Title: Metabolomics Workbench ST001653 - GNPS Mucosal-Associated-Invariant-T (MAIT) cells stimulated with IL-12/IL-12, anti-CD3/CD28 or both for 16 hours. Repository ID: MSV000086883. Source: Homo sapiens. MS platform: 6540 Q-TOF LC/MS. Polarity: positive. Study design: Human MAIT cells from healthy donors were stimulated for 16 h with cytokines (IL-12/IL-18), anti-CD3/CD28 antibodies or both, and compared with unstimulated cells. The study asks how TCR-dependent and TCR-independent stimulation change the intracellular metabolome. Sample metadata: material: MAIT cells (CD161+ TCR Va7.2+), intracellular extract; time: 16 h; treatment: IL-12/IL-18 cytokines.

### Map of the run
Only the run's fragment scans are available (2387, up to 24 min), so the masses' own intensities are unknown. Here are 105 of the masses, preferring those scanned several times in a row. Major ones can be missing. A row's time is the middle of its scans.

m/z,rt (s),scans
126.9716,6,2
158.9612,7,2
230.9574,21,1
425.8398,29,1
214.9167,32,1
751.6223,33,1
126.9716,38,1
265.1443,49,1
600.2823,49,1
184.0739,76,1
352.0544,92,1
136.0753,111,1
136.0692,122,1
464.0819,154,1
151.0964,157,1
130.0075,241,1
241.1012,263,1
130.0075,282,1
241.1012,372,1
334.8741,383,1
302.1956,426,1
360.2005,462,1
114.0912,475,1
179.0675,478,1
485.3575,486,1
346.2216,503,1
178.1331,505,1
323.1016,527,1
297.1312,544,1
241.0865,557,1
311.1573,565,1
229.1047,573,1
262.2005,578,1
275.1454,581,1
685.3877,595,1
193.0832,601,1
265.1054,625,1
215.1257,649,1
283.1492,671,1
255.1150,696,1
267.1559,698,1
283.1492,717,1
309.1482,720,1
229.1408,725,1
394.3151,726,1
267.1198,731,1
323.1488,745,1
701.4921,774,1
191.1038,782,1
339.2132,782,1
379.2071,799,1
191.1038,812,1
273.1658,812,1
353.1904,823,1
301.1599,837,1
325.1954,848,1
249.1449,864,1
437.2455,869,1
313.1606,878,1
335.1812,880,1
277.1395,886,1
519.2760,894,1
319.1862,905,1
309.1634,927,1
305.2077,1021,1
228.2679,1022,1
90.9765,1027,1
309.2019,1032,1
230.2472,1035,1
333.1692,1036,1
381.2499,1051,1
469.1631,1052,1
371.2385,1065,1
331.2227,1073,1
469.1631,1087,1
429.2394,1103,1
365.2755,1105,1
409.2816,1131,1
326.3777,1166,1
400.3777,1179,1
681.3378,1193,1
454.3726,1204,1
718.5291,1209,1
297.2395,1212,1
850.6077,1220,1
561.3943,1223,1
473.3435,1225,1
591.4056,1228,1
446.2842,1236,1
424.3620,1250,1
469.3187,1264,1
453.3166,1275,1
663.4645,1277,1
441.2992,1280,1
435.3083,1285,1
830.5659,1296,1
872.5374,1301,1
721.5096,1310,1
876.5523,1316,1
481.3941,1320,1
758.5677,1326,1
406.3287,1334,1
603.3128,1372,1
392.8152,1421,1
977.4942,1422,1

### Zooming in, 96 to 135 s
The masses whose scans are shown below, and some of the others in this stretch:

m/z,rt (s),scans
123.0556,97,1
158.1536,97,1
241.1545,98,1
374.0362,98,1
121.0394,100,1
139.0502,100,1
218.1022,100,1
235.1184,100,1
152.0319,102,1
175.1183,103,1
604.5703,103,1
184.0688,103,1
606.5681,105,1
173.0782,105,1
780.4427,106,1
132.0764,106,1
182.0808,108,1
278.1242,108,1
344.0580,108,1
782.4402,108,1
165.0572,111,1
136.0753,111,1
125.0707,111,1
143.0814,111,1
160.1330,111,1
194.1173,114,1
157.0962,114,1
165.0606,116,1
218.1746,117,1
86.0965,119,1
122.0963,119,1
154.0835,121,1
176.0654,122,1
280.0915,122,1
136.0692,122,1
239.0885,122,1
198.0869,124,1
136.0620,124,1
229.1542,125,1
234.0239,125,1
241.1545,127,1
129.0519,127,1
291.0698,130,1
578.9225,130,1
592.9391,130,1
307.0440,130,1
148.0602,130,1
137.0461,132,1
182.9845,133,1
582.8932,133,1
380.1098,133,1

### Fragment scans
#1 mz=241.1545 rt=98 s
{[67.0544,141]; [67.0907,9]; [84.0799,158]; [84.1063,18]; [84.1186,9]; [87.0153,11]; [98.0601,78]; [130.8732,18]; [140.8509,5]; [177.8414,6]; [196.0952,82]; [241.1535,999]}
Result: The ion is C12H21N2O3+.
Annotated peaks: m/z 241.1535 C12H21N2O3+ (precursor) | m/z 98.0601 C5H8NO+ | m/z 84.0799 C5H10N+ | m/z 67.0544 C5H7+

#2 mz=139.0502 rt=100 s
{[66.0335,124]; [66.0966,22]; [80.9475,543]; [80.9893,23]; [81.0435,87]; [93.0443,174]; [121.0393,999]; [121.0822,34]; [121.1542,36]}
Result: Likely formula C6H6N2O2 ([M+H]+, ion C6H7N2O2+).
Ranked candidates for C6H6N2O2 [M+H]+: Urocanic acid, O=C(O)C=Cc1cnc[nH]1, p=42% | 2-(1H-pyrimidin-6-ylidene)acetic acid, O=C(O)C=C1C=CN=CN1, p=10% | N=C1N=CC=CC1C(=O)O (in silico), p=5% | other, p=43%
Annotated peaks: m/z 121.0393 C6H5N2O+ | m/z 93.0443 C5H5N2+ | m/z 66.0335 C4H4N+

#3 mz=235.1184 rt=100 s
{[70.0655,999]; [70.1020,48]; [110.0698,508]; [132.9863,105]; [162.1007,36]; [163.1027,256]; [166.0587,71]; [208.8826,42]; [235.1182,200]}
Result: Tentatively Cyclo(his-pro), O=C1C(Cc2cnc[nH]2)N=C(O)C2CCCN12 (C11H14N4O2, [M+H]+).
Ranked candidates for C11H14N4O2 [M+H]+: Cyclo(his-pro), O=C1C(Cc2cnc[nH]2)N=C(O)C2CCCN12, p=64% | other, p=36%
Annotated peaks: m/z 235.1182 C11H15N4O2+ (precursor) | m/z 70.0655 C4H8N+

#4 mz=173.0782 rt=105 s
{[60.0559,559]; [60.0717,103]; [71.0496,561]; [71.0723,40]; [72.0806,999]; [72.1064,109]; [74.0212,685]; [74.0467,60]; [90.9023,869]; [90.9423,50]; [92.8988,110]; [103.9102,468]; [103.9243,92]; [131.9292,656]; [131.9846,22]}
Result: No confident formula. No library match.

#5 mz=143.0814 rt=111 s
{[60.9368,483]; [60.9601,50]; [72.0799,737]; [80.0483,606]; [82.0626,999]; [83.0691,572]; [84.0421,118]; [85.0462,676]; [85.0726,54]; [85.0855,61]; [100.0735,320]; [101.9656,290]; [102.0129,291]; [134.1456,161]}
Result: Likely formula C6H10N2O2 ([M+H]+, ion C6H11N2O2+). Much of the strong signal is not assigned to this ion.

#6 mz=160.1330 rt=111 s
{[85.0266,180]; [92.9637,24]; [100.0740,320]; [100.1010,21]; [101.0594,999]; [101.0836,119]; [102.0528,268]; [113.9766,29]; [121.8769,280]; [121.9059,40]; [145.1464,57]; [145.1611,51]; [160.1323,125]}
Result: The ion is C8H18NO2+.
Annotated peaks: m/z 160.1323 C8H18NO2+ (precursor) | m/z 101.0594 C5H9O2+

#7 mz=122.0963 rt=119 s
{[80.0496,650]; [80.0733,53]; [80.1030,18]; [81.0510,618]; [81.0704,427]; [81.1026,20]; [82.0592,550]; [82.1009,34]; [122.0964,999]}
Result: The ion is C8H12N+.

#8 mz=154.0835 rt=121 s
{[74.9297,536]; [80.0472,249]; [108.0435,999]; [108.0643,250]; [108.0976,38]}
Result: Ion formula probably C6H13NNaO2+. A better scan would help confirm this.

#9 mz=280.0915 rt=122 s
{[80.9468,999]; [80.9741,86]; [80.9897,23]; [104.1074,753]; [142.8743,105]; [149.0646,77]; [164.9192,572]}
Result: Ion formula probably C8H20NNaO6P+. Much of the strong signal is not assigned to this ion.

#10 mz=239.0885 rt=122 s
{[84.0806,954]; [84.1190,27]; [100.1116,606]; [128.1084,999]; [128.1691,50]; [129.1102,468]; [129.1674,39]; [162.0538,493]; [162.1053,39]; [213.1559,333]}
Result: No confident formula. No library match.

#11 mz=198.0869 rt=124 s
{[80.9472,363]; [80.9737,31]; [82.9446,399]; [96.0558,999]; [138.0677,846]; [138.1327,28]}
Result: The ion is C8H12N3O3+. A better scan would help confirm this.

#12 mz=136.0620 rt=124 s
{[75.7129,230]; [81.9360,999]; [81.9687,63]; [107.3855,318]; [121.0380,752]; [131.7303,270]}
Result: Ion formula probably C5H6N5+. Much of the strong signal is not assigned to this ion.

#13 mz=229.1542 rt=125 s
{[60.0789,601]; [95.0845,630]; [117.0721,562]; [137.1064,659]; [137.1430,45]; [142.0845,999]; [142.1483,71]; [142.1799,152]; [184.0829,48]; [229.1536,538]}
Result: Ion formula probably C11H21N2O3+. A better scan would help confirm this. Much of the strong signal is not assigned to this ion.

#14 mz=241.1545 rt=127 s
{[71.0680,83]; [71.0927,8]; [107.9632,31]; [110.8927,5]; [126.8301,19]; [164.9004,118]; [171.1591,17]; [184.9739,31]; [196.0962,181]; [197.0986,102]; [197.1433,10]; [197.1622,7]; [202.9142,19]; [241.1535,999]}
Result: Ion formula probably C12H21N2O3+.

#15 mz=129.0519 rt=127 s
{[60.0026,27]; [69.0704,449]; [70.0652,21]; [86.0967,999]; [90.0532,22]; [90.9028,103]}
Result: No confident formula. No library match.

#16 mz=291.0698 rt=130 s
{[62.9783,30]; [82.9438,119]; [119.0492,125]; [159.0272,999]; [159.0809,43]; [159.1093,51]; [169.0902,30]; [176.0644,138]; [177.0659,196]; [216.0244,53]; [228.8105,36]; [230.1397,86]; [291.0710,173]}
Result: [M+Na]+ of C10H12N4O5, probably Inosine, O=c1nc[nH]c2c1ncn2C1OC(CO)C(O)C1O. A better scan would help confirm this.
Ranked candidates for C10H12N4O5 [M+Na]+: Inosine, O=c1nc[nH]c2c1ncn2C1OC(CO)C(O)C1O, p=77% | Allopurinol riboside, OCC1OC(n2ncc3c(O)ncnc32)C(O)C1O, p=3% | other, p=20%
Annotated peaks: m/z 291.0710 C10H12N4NaO5+ (precursor) | m/z 177.0659 C9H9N2O2+ | m/z 159.0272 C5H4N4NaO+ | m/z 119.0492 C8H7O+

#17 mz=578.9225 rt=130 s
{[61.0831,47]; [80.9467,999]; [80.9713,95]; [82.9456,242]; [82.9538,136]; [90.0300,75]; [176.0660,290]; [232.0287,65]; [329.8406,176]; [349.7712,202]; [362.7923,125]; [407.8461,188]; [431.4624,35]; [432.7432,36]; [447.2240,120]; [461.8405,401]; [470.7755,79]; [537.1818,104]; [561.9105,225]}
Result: Likely inorganic or metal-containing ion.

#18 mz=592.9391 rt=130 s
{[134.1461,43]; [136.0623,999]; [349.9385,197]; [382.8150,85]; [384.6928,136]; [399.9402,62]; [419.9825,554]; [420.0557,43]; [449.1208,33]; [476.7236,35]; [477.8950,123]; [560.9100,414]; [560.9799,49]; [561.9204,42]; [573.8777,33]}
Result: Likely inorganic or metal-containing ion.

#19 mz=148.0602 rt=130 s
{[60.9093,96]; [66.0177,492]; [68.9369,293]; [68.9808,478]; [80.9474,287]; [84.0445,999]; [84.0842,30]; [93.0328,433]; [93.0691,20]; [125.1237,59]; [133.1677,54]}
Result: Likely formula C5H9NO4 ([M+H]+, ion C5H10NO4+).
Ranked candidates for C5H9NO4 [M+H]+: glutamic acid, NC(CCC(=O)O)C(=O)O, p=44% | 4-Hydroxyglutamate semialdehyde, NC(CC(O)C=O)C(=O)O, p=5% | other, p=51%
Annotated peaks: m/z 84.0445 C4H6NO+

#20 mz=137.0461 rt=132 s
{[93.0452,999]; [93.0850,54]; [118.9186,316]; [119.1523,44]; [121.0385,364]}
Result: Likely formula C5H4N4O ([M+H]+, ion C5H5N4O+).

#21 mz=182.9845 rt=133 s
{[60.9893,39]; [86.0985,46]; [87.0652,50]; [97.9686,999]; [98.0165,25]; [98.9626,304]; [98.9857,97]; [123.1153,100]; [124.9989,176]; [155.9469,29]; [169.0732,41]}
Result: Likely inorganic or metal-containing ion. A better scan would help confirm this.

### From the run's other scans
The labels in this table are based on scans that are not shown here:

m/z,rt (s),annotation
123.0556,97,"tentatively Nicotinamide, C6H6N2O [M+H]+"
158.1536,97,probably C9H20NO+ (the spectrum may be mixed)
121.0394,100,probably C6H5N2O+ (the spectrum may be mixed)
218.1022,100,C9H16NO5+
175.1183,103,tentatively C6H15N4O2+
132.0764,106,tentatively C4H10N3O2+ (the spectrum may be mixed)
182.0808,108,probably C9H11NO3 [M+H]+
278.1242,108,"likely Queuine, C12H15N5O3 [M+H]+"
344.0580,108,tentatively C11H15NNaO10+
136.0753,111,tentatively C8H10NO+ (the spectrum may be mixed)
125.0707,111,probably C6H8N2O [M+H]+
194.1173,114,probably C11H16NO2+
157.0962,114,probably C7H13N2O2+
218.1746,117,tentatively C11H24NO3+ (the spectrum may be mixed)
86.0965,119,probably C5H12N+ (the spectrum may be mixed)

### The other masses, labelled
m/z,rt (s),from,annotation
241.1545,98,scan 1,C12H21N2O3+
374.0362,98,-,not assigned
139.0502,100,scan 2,probably C6H6N2O2 [M+H]+
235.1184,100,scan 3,"tentatively Cyclo(his-pro), C11H14N4O2 [M+H]+"
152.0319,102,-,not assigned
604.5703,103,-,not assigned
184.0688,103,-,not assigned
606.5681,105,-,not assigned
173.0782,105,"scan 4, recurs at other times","not assigned (perhaps background, or a peak's tail)"
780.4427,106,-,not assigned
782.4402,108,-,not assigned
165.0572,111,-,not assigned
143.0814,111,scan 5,probably C6H10N2O2 [M+H]+ (the spectrum may be mixed)
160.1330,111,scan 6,C8H18NO2+
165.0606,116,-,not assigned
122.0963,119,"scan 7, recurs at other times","probably C8H12N+ (perhaps background, or a peak's tail)"
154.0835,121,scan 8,tentatively C6H13NNaO2+
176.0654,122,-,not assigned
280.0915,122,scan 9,tentatively C8H20NNaO6P+ (the spectrum may be mixed)
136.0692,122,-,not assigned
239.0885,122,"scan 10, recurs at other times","not assigned (perhaps background, or a peak's tail)"
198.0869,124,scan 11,probably C8H12N3O3+
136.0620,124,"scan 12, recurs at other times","tentatively C5H6N5+ (the spectrum may be mixed) (perhaps background, or a peak's tail)"
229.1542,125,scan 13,tentatively C11H21N2O3+ (the spectrum may be mixed)
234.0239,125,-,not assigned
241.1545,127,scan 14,tentatively C12H21N2O3+
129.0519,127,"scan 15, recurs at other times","not assigned (perhaps background, or a peak's tail)"
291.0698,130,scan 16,"likely Inosine, C10H12N4O5 [M+Na]+"
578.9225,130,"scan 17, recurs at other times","probably an inorganic or metal-containing ion (perhaps background, or a peak's tail)"
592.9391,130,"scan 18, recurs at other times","probably an inorganic or metal-containing ion (perhaps background, or a peak's tail)"
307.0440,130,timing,probably [M+K]+ of the molecule that gives 291.0698 (likely Inosine)
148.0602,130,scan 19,probably C5H9NO4 [M+H]+
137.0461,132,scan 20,probably C5H4N4O [M+H]+
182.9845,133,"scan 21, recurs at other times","probably an inorganic or metal-containing ion (perhaps background, or a peak's tail)"
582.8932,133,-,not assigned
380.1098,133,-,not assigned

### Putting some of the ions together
- At 130 s, 2 masses probably come from one molecule, likely Inosine (C10H12N4O5): 291.0698 [M+Na]+ and 307.0440 [M+K]+.